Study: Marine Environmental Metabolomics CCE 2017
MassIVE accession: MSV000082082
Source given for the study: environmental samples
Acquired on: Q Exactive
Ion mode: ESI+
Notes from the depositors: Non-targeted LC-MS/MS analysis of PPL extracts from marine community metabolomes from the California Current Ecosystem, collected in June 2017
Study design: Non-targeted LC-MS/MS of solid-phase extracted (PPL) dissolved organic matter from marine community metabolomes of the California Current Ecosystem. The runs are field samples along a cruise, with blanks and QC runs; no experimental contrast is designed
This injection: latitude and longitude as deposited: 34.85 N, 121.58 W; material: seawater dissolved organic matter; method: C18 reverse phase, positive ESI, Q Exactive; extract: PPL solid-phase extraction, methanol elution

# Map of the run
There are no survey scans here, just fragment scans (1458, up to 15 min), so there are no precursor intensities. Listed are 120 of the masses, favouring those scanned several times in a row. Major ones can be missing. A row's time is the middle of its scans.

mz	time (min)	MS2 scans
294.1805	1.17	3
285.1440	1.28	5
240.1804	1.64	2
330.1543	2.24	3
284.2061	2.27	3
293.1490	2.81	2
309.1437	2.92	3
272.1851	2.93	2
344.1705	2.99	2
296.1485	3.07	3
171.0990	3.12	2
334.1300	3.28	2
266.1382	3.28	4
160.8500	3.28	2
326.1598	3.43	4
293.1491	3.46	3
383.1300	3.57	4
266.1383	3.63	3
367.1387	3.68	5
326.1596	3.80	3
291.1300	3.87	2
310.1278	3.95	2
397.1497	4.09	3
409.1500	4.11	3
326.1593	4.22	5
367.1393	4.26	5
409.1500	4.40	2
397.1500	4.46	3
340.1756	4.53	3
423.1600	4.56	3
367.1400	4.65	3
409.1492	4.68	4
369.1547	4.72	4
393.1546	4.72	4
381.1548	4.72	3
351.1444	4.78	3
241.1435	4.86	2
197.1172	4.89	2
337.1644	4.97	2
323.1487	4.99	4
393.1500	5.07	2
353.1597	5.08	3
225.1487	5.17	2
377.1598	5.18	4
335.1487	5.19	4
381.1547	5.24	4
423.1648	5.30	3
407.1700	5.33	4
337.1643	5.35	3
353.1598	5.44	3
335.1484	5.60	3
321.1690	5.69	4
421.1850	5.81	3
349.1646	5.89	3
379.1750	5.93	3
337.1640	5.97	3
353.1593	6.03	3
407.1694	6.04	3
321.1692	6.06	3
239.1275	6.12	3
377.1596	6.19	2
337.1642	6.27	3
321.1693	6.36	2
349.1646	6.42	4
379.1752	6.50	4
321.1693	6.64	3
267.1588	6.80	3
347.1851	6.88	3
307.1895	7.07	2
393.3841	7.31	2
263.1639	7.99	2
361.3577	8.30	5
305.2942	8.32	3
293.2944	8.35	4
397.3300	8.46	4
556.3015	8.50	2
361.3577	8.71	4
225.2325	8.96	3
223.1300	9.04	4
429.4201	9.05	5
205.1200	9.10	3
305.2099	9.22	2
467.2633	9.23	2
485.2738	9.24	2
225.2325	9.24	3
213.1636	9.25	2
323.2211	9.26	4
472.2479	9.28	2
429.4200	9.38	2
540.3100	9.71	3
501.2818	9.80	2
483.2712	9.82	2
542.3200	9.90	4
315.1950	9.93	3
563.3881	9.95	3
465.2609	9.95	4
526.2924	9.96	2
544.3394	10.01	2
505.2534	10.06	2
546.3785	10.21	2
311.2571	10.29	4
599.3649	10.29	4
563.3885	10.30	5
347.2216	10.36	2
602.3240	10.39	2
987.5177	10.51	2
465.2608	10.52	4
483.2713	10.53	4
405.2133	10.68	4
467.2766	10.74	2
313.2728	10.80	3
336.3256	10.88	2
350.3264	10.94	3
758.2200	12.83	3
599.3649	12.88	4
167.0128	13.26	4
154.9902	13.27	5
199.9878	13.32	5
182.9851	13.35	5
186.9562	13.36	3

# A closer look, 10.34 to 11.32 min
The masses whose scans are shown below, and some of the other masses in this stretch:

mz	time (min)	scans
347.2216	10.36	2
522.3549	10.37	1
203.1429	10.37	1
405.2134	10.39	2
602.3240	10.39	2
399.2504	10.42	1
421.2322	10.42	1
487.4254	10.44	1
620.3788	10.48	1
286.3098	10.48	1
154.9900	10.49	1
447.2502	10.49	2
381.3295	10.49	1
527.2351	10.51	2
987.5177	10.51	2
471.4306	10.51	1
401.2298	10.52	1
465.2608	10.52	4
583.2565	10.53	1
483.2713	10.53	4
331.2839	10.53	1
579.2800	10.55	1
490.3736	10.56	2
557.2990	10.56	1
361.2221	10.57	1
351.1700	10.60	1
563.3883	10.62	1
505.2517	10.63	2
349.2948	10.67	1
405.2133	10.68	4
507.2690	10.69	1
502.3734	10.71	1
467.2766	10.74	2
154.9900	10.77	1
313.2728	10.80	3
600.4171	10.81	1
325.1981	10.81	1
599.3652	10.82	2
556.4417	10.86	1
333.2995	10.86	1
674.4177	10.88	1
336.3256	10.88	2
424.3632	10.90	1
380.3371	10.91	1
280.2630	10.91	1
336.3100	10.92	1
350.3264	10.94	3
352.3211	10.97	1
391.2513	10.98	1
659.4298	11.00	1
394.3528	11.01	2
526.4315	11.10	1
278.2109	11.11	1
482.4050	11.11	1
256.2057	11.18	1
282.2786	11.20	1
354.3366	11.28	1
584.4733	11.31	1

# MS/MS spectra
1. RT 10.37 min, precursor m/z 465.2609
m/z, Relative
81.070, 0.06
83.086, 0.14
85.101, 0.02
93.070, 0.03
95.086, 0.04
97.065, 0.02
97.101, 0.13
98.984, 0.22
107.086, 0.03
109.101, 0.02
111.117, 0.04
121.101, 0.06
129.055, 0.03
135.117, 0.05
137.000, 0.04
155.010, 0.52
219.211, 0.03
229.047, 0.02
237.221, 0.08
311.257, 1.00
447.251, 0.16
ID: Tentative composition C22H42O8P+. (p = 0.81).
Peak formulas, by exact mass:
  81.070 C6H9+
  83.086 C6H11+
  95.086 C7H11+
  97.101 C7H13+
  98.984 H4O4P+
  111.117 C8H15+
  135.117 C10H15+
  137.000 C3H6O4P+
  155.010 C3H8O5P+
  237.221 C16H29O+
  311.257 C19H35O3+ (C3H7O5P lost)
  447.251 C22H40O7P+ (H2O lost)

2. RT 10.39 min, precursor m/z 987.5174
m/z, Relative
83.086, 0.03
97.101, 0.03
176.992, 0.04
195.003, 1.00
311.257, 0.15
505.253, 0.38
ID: Tentative composition C44H86NaO18P2+. (p = 0.83). Likely class: Glycerophospholipids.
Peak formulas, by exact mass:
  176.992 C3H7NaO5P+
  195.003 C3H9NaO6P+
  311.257 C19H35O3+

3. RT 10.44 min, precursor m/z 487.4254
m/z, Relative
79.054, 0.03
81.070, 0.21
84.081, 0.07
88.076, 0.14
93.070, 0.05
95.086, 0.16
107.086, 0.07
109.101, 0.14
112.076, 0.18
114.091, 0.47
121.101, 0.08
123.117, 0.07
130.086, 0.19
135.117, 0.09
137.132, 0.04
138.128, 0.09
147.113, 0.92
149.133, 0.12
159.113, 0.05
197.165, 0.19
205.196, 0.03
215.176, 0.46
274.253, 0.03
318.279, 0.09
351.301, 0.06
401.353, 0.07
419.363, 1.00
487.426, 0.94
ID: Tentative composition C31H55N2O2+. (p = 0.89).
Peak formulas, by exact mass:
  81.070 C6H9+
  84.081 C5H10N+
  88.076 C4H10NO+
  93.070 C7H9+
  95.086 C7H11+
  107.086 C8H11+
  109.101 C8H13+
  112.076 C6H10NO+
  114.091 C6H12NO+
  123.117 C9H15+
  130.086 C6H12NO2+
  135.117 C10H15+
  137.132 C10H17+
  138.128 C9H16N+
  147.113 C6H15N2O2+
  149.133 C11H17+
  159.113 C7H15N2O2+
  197.165 C11H21N2O+
  215.176 C11H23N2O2+
  318.279 C21H36NO+ (C10H19NO lost)
  351.301 C21H39N2O2+ (C10H16 lost)
  401.353 C26H45N2O+ (C5H10O lost)
  419.363 C26H47N2O2+ (C5H8 lost)
  487.426 C31H55N2O2+ (precursor)

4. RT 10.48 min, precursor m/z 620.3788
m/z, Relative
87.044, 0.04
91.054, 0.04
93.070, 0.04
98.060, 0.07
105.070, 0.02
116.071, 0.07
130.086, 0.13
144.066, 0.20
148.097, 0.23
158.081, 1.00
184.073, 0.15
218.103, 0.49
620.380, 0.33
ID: Tentative formulas, best first: C34H54NO9+, score 0.77. Under C34H54NO9+: fragments: 218.103 C9H16NO5+, 158.081 C7H12NO3+, 87.044 C4H7O2+. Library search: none.

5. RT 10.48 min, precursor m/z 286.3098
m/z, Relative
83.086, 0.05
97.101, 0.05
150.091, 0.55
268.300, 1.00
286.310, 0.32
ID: Likely formula C18H39NO ([M+H]+, ion C18H40NO+). (p = 0.83).
Peak formulas, by exact mass:
  83.086 C6H11+
  97.101 C7H13+
  268.300 C18H38N+ (H2O lost)
  286.310 C18H40NO+ (precursor)

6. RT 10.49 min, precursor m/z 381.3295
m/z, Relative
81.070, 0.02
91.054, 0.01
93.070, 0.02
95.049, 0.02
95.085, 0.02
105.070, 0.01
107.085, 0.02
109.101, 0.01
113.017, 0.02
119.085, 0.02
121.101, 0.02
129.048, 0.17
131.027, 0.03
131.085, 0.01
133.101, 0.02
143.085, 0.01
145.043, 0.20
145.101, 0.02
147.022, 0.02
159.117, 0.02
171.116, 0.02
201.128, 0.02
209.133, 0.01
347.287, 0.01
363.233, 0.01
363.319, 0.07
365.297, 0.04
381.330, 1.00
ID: Neutral losses: H2O to 363.319. Fragments with one fitting formula: 171.116 C13H15+, 159.117 C12H15+, 131.085 C10H11+, 119.085 C9H11+, 107.085 C8H11+, 95.085 C7H11+, 95.049 C6H7O+, 93.070 C7H9+, 81.070 C6H9+. No formula scored well. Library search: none.

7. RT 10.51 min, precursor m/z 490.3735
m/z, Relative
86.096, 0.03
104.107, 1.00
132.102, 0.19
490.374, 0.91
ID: [M+H]+ of C26H51NO7; probably LDGCC 16:0, CCCCCCCCCCCCCCCC(=O)OCC(O)COC(OCC[N+](C)(C)C)C(=O)[O-] or a near isomer. (p = 0.84).
Peak formulas, by exact mass:
  104.107 C5H14NO+
  132.102 C6H14NO2+
  490.374 C26H52NO7+ (precursor)

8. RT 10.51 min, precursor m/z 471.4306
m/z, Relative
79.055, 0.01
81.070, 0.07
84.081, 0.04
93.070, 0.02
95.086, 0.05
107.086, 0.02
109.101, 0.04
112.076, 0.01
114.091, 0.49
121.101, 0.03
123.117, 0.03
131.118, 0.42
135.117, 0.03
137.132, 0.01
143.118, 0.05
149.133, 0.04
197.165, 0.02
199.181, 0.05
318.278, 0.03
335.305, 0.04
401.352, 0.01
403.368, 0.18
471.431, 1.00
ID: Likely formula C31H54N2O ([M+H]+, ion C31H55N2O+). (p = 0.97). Likely class: Prenol lipids.
Chance of each structure for C31H54N2O [M+H]+:
  CC(=O)NCCCCN(CC=C(C)C)CC=C(C)CCC=C(C)CCC=C(C)CCC=C(C)C (in silico), p=10%
  not listed, p=90%
Peak formulas, by exact mass:
  81.070 C6H9+
  84.081 C5H10N+
  93.070 C7H9+
  95.086 C7H11+
  107.086 C8H11+
  109.101 C8H13+
  114.091 C6H12NO+
  123.117 C9H15+
  131.118 C6H15N2O+
  135.117 C10H15+
  143.118 C7H15N2O+
  149.133 C11H17+
  197.165 C11H21N2O+
  199.181 C11H23N2O+
  318.278 C21H36NO+ (C10H19N lost)
  335.305 C21H39N2O+ (C10H16 lost)
  403.368 C26H47N2O+ (C5H8 lost)
  471.431 C31H55N2O+ (precursor)

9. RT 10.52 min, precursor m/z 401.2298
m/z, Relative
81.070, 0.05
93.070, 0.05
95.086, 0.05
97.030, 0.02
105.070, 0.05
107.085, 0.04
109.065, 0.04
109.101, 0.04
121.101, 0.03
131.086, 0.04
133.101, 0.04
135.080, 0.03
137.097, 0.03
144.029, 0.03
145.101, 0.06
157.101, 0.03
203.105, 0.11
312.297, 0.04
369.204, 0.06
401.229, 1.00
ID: Tentative composition C22H34NaO5+. (p = 0.87).
Peak formulas, by exact mass:
  81.070 C6H9+
  93.070 C7H9+
  95.086 C7H11+
  105.070 C8H9+
  107.085 C8H11+
  109.065 C7H9O+
  109.101 C8H13+
  131.086 C10H11+
  135.080 C9H11O+
  137.097 C9H13O+
  157.101 C12H13+
  203.105 C11H16NaO2+ (C11H18O3 lost)
  369.204 C21H30NaO4+ (CH4O lost)
  401.229 C22H34NaO5+ (precursor)

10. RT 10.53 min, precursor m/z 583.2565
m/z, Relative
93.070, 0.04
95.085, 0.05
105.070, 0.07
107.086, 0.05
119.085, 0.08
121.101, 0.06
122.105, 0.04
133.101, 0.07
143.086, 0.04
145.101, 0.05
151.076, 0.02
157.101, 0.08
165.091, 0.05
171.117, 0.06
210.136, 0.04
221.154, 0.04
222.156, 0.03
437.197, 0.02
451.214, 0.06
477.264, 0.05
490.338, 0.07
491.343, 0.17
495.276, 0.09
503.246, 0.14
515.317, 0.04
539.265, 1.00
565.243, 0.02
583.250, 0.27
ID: Tentative composition C33H35N4O6+. (p = 0.65).
Peak formulas, by exact mass:
  93.070 C7H9+
  95.085 C7H11+
  105.070 C8H9+
  107.086 C8H11+
  119.085 C9H11+
  143.086 C11H11+
  157.101 C12H13+
  165.091 C10H13O2+
  171.117 C13H15+
  221.154 C14H21O2+
  451.214 C28H27N4O2+ (C5H8O4 lost)
  477.264 C31H33N4O+ (C2H2O5 lost)
  495.276 C31H35N4O2+ (C2O4 lost)
  503.246 C32H31N4O2+ (CH4O4 lost)
  539.265 C32H35N4O4+ (CO2 lost)
  583.250 C33H35N4O6+ (precursor)

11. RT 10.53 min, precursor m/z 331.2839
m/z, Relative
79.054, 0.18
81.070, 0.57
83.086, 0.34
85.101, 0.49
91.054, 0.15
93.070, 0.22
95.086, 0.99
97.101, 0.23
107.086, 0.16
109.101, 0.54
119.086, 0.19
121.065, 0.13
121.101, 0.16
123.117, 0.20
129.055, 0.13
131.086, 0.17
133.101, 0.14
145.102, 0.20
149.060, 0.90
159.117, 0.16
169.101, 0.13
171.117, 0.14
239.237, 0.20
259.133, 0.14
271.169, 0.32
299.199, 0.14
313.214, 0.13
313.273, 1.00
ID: Likely formula C19H38O4 ([M+H]+, ion C19H39O4+). (p = 0.99).
Peak formulas, by exact mass:
  79.054 C6H7+
  81.070 C6H9+
  83.086 C6H11+
  85.101 C6H13+
  91.054 C7H7+
  93.070 C7H9+
  95.086 C7H11+
  97.101 C7H13+
  107.086 C8H11+
  109.101 C8H13+
  119.086 C9H11+
  121.065 C8H9O+
  123.117 C9H15+
  129.055 C6H9O3+
  131.086 C10H11+
  159.117 C12H15+
  239.237 C16H31O+ (C3H8O3 lost)
  313.273 C19H37O3+ (H2O lost)

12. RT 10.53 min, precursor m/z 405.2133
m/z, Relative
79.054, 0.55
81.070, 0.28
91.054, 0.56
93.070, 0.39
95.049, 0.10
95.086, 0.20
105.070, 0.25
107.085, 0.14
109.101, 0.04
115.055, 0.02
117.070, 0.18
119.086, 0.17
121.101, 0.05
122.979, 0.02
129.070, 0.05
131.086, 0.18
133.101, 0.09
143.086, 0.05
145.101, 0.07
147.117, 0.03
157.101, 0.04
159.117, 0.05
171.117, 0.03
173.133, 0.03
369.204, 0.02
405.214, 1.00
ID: Fragments with one fitting formula: 171.117 C13H15+, 159.117 C12H15+, 157.101 C12H13+, 147.117 C11H15+, 143.086 C11H11+, 131.086 C10H11+, 129.070 C10H9+, 119.086 C9H11+, 117.070 C9H9+, 109.101 C8H13+, 107.085 C8H11+, 105.070 C8H9+, 95.086 C7H11+, 95.049 C6H7O+, 93.070 C7H9+, 91.054 C7H7+, 81.070 C6H9+, 79.054 C6H7+. Possible markers: 91.054 (benzyl or tropylium). Tentative formulas, best first: C19H33O9+, score 0.25; C20H29N4O5+, score 0.24. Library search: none.

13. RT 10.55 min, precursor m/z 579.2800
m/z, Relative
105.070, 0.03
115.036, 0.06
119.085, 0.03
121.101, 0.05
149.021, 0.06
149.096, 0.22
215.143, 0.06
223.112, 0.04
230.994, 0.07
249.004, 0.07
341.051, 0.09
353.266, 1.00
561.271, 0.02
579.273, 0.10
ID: A weak lead: SQMG 16:0, C25H48O11S, [M+Na]+. This scan alone may not settle the call. (p = 0.67).
Peak formulas, by exact mass:
  115.036 C3H8NaO3+
  149.096 C10H13O+
  215.143 C15H19O+
  230.994 C6H8NaO6S+
  341.051 C9H18NaO10S+
  353.266 C19H38NaO4+

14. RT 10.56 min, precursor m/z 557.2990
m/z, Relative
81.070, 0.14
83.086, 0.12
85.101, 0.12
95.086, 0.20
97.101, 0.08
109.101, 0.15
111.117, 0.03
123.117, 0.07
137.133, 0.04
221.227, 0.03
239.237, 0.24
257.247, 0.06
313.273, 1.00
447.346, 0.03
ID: Elutes with scan 13, and the two masses fit one molecule, C25H48O11S, as [M+Na]+ there and [M+H]+ here. That would make the ion C25H49O11S+.
Peak formulas, by exact mass:
  81.070 C6H9+
  83.086 C6H11+
  85.101 C6H13+
  95.086 C7H11+
  97.101 C7H13+
  109.101 C8H13+
  123.117 C9H15+
  239.237 C16H31O+
  257.247 C16H33O2+
  313.273 C19H37O3+

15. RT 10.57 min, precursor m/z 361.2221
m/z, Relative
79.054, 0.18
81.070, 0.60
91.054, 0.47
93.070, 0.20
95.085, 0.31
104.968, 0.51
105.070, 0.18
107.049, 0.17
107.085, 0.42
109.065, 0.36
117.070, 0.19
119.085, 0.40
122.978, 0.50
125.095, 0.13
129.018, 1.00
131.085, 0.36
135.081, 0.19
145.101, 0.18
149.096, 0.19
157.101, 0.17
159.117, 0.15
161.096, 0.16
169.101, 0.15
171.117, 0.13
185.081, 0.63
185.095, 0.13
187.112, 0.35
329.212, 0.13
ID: Likely Tributyl citrate, CCCCOC(=O)CC(O)(CC(=O)OCCCC)C(=O)OCCCC (C18H32O7, [M+H]+). (p = 0.73). Likely class: Carboxylic acids and derivatives. This scan alone may not settle the call.
Chance of each structure for C18H32O7 [M+H]+:
  Tributyl citrate, CCCCOC(=O)CC(O)(CC(=O)OCCCC)C(=O)OCCCC, p=73%
  tris(2-methylpropyl) 2-hydroxypropane-1,2,3-tricarboxylate, CC(C)COC(=O)CC(O)(CC(=O)OCC(C)C)C(=O)OCC(C)C, p=4%
  not listed, p=23%
Peak formulas, by exact mass:
  79.054 C6H7+
  81.070 C6H9+
  91.054 C7H7+
  93.070 C7H9+
  95.085 C7H11+
  105.070 C8H9+
  107.049 C7H7O+
  107.085 C8H11+
  109.065 C7H9O+
  117.070 C9H9+
  119.085 C9H11+
  125.095 C8H13O+
  129.018 C5H5O4+
  131.085 C10H11+
  135.081 C9H11O+
  149.096 C10H13O+
  157.101 C12H13+
  159.117 C12H15+
  161.096 C11H13O+
  169.101 C13H13+
  171.117 C13H15+
  185.081 C9H13O4+ (C9H20O3 lost)
  187.112 C13H15O+

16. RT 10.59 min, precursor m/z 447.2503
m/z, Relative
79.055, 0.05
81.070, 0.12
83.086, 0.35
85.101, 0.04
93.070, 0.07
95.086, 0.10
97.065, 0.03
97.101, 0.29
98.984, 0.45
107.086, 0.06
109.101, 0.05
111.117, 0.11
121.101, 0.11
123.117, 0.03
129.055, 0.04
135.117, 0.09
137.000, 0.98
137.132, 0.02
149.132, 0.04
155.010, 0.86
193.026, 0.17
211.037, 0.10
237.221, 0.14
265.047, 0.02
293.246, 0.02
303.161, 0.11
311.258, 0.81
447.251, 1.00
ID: Tentative composition C22H40O7P+. (p = 0.78). Likely class: Glycerophospholipids.
Peak formulas, by exact mass:
  79.055 C6H7+
  81.070 C6H9+
  83.086 C6H11+
  85.101 C6H13+
  93.070 C7H9+
  95.086 C7H11+
  97.101 C7H13+
  98.984 H4O4P+
  107.086 C8H11+
  109.101 C8H13+
  111.117 C8H15+
  135.117 C10H15+
  137.000 C3H6O4P+
  155.010 C3H8O5P+
  193.026 C6H10O5P+
  211.037 C6H12O6P+
  237.221 C16H29O+
  311.258 C19H35O3+ (C3H5O4P lost)
  447.251 C22H40O7P+ (precursor)

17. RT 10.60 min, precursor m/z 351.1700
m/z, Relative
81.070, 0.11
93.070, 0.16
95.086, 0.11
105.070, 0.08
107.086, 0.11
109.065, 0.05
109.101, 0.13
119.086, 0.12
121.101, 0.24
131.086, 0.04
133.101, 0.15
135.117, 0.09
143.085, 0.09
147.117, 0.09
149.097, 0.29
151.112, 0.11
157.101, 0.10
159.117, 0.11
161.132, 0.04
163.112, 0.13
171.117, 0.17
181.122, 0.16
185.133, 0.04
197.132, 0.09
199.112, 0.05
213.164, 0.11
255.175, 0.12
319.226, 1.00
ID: Fragments with one fitting formula: 171.117 C13H15+, 163.112 C11H15O+, 159.117 C12H15+, 157.101 C12H13+, 151.112 C10H15O+, 149.097 C10H13O+, 147.117 C11H15+, 143.085 C11H11+, 135.117 C10H15+, 119.086 C9H11+, 109.101 C8H13+, 107.086 C8H11+, 105.070 C8H9+, 95.086 C7H11+, 93.070 C7H9+, 81.070 C6H9+. No formula scored well. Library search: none.

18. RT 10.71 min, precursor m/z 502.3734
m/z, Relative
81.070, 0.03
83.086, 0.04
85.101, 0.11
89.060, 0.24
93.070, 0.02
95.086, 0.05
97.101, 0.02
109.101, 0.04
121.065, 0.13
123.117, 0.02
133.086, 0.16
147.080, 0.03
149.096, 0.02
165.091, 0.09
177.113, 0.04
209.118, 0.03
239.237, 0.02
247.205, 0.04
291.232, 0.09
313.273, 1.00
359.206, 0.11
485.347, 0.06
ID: Ion formula C27H52NO7+; adduct and structure open. (p = 0.98).
Peak formulas, by exact mass:
  85.101 C6H13+
  95.086 C7H11+
  109.101 C8H13+
  121.065 C8H9O+
  165.091 C10H13O2+
  313.273 C19H37O3+ (C8H15NO4 lost)
  359.206 C18H31O7+ (C9H21N lost)
  485.347 C27H49O7+ (NH3 lost)

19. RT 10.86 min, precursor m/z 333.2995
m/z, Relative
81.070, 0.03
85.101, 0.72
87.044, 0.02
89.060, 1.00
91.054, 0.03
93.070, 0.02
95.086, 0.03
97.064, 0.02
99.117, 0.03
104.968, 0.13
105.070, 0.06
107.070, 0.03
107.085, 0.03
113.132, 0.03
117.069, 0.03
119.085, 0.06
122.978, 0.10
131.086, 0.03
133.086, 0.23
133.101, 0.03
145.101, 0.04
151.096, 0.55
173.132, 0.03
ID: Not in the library, but it fragments like Triethylene Glycol Monododecyl Ether (CCCCCCCCCCCCOCCOCCOCCO) offset by +14.0157 = +CH2. (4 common, 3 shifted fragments) Ion C19H41O4+, neutral C19H40O4. The formula is firmer than the structure.
Peak formulas, by exact mass:
  85.101 C6H13+
  99.117 C7H15+
  107.070 C4H11O3+
  113.132 C8H17+
  151.096 C6H15O4+ (C13H26 lost)

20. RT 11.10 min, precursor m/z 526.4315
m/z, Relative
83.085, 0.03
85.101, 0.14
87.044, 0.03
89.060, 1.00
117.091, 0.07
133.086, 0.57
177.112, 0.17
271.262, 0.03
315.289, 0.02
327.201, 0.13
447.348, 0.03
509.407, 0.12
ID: Likely formula C27H56O8 ([M+NH4]+, ion C27H60NO8+). (p = 0.96). Likely class: Organooxygen compounds.
Chance of each structure for C27H56O8 [M+NH4]+:
  CCCCCCCCCCCCCOCCOCCOCCOCCOCCOCCOCCO, p=19%
  CCCCCCCCCCCC(C)OCCOCCOCCOCCOCCOCCOCCO (in silico), p=10%
  not listed, p=71%
Peak formulas, by exact mass:
  85.101 C6H13+
  117.091 C6H13O2+
  327.201 C14H31O8+ (C13H29N lost)
  509.407 C27H57O8+ (NH3 lost)

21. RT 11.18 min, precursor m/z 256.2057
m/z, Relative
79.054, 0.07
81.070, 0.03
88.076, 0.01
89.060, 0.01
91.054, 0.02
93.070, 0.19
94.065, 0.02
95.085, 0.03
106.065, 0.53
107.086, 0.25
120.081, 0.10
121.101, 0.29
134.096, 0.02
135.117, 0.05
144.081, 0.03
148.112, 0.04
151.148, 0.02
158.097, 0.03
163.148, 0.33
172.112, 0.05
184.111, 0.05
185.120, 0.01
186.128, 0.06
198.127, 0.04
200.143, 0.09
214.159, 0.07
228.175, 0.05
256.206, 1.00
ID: Ion formula C18H26N+; adduct and structure open. (p = 1.00).
Peak formulas, by exact mass:
  79.054 C6H7+ (C12H19N lost)
  81.070 C6H9+ (C12H17N lost)
  93.070 C7H9+ (C11H17N lost)
  94.065 C6H8N+ (C12H18 lost)
  95.085 C7H11+ (C11H15N lost)
  106.065 C7H8N+ (C11H18 lost)
  107.086 C8H11+ (C10H15N lost)
  120.081 C8H10N+ (C10H16 lost)
  134.096 C9H12N+ (C9H14 lost)
  135.117 C10H15+ (C8H11N lost)
  144.081 C10H10N+ (C8H16 lost)
  148.112 C10H14N+ (C8H12 lost)
  151.148 C11H19+ (C7H7N lost)
  158.097 C11H12N+ (C7H14 lost)
  163.148 C12H19+ (C6H7N lost)
  172.112 C12H14N+ (C6H12 lost)
  184.111 C13H14N+ (C5H12 lost)
  186.128 C13H16N+ (C5H10 lost)
  198.127 C14H16N+ (C4H10 lost)
  200.143 C14H18N+ (C4H8 lost)
  214.159 C15H20N+ (C3H6 lost)
  228.175 C16H22N+ (C2H4 lost)
  256.206 C18H26N+ (precursor)

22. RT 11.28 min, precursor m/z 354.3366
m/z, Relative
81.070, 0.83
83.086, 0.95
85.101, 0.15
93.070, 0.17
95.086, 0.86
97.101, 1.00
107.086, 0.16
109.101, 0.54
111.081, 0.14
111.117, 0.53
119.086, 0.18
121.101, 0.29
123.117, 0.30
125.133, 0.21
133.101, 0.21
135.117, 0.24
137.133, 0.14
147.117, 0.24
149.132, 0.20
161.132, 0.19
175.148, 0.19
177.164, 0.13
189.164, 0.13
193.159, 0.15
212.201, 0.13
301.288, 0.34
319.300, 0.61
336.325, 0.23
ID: Level 3: related to the [M+H]+ ion of a known compound, NCCCCCCCCCCCCCCCC(=O)C1CCCCC1, with +O (+15.9949 Da). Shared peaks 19, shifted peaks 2. Ion C22H44NO2+, neutral C22H43NO2. The scaffold is a hypothesis.
Peak formulas, by exact mass:
  81.070 C6H9+
  83.086 C6H11+
  85.101 C6H13+
  93.070 C7H9+
  95.086 C7H11+
  97.101 C7H13+
  107.086 C8H11+
  109.101 C8H13+
  111.081 C7H11O+
  111.117 C8H15+
  123.117 C9H15+
  125.133 C9H17+
  135.117 C10H15+
  149.132 C11H17+
  319.300 C22H39O+ (H2O + NH3 lost)

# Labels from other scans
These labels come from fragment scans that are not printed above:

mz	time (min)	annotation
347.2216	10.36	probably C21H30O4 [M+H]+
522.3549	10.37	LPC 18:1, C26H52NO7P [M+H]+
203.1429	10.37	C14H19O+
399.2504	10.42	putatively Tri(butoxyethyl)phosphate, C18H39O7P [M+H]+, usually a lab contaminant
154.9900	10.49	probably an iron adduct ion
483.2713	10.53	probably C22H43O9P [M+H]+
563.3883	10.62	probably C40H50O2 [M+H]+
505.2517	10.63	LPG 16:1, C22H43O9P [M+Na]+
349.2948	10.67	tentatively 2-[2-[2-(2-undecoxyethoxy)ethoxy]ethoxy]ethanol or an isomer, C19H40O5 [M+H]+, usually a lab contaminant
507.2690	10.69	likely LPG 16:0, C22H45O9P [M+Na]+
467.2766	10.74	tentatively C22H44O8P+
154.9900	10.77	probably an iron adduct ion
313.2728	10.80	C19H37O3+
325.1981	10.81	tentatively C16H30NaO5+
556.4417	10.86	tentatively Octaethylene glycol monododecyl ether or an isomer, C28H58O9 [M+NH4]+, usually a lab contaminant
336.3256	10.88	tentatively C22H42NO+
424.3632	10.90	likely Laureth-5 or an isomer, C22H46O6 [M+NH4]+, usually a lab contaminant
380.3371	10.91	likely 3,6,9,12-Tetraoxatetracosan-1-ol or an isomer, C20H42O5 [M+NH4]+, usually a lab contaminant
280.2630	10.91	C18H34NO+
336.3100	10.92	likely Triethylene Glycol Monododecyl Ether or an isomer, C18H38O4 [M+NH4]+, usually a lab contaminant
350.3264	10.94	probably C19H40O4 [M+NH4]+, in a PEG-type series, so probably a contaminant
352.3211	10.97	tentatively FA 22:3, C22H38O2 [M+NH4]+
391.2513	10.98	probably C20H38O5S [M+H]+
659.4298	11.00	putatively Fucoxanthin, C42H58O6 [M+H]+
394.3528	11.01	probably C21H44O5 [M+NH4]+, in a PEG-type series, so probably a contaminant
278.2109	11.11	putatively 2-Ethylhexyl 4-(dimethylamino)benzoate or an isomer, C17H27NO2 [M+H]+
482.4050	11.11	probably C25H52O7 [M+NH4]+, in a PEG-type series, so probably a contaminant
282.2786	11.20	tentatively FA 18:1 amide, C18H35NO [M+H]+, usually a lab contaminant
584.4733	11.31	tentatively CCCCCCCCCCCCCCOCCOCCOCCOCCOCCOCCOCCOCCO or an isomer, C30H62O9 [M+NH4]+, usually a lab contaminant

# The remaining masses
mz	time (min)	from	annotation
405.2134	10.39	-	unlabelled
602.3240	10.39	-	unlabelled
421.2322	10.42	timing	probably [M+Na]+ of the molecule that gives 399.2504 (putatively Tri(butoxyethyl)phosphate), usually a lab contaminant
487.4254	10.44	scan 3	tentatively C31H55N2O2+
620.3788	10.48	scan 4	unlabelled
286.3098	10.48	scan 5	probably C18H39NO [M+H]+
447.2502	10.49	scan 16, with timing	probably [M+H-2H2O]+ of the molecule that gives 483.2713 (C22H43O9P)
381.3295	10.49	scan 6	unlabelled
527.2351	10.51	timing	probably [M+2Na-H]+ of the molecule that gives 483.2713 (C22H43O9P)
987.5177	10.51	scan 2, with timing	probably [2M+Na]+ of the molecule that gives 483.2713 (C22H43O9P)
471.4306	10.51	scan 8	probably C31H54N2O [M+H]+
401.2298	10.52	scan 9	tentatively C22H34NaO5+
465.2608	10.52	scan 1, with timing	probably [M+H-H2O]+ of the molecule that gives 483.2713 (C22H43O9P)
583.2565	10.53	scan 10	tentatively C33H35N4O6+
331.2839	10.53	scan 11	probably C19H38O4 [M+H]+
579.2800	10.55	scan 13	tentatively SQMG 16:0, C25H48O11S [M+Na]+
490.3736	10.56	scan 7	likely LDGCC 16:0 or an isomer, C26H51NO7 [M+H]+
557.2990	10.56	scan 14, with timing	probably [M+H]+ of the molecule that gives 579.2800 (tentatively SQMG 16:0)
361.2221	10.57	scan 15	likely Tributyl citrate, C18H32O7 [M+H]+, usually a lab contaminant
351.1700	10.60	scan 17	unlabelled
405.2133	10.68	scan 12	unlabelled
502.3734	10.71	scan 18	C27H52NO7+
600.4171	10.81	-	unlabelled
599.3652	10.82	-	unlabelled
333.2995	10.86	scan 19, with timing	probably [M+H]+ of the molecule that gives 350.3264 (C19H40O4), in a PEG-type series, so probably a contaminant
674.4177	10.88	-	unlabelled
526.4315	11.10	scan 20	probably C27H56O8 [M+NH4]+, in a PEG-type series, so probably a contaminant
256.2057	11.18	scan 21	C18H26N+
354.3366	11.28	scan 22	probably C22H43NO2 [M+H]+

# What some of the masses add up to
- At 10.42 min, 2 masses probably come from one molecule, putatively Tri(butoxyethyl)phosphate (C18H39O7P), usually a lab contaminant: 399.2504 [M+H]+ and 421.2322 [M+Na]+.
- At 10.53 min, 5 masses probably come from one molecule, C22H43O9P: 483.2713 [M+H]+, 465.2608 [M+H-H2O]+, 447.2502 [M+H-2H2O]+, 527.2351 [M+2Na-H]+ and 987.5177 [2M+Na]+.
- At 10.55 min, 2 masses probably come from one molecule, tentatively SQMG 16:0 (C25H48O11S): 579.2800 [M+Na]+ and 557.2990 [M+H]+.
- At 10.94 min, 2 masses probably come from one molecule, C19H40O4, in a PEG-type series, so probably a contaminant: 350.3264 [M+NH4]+ and 333.2995 [M+H]+.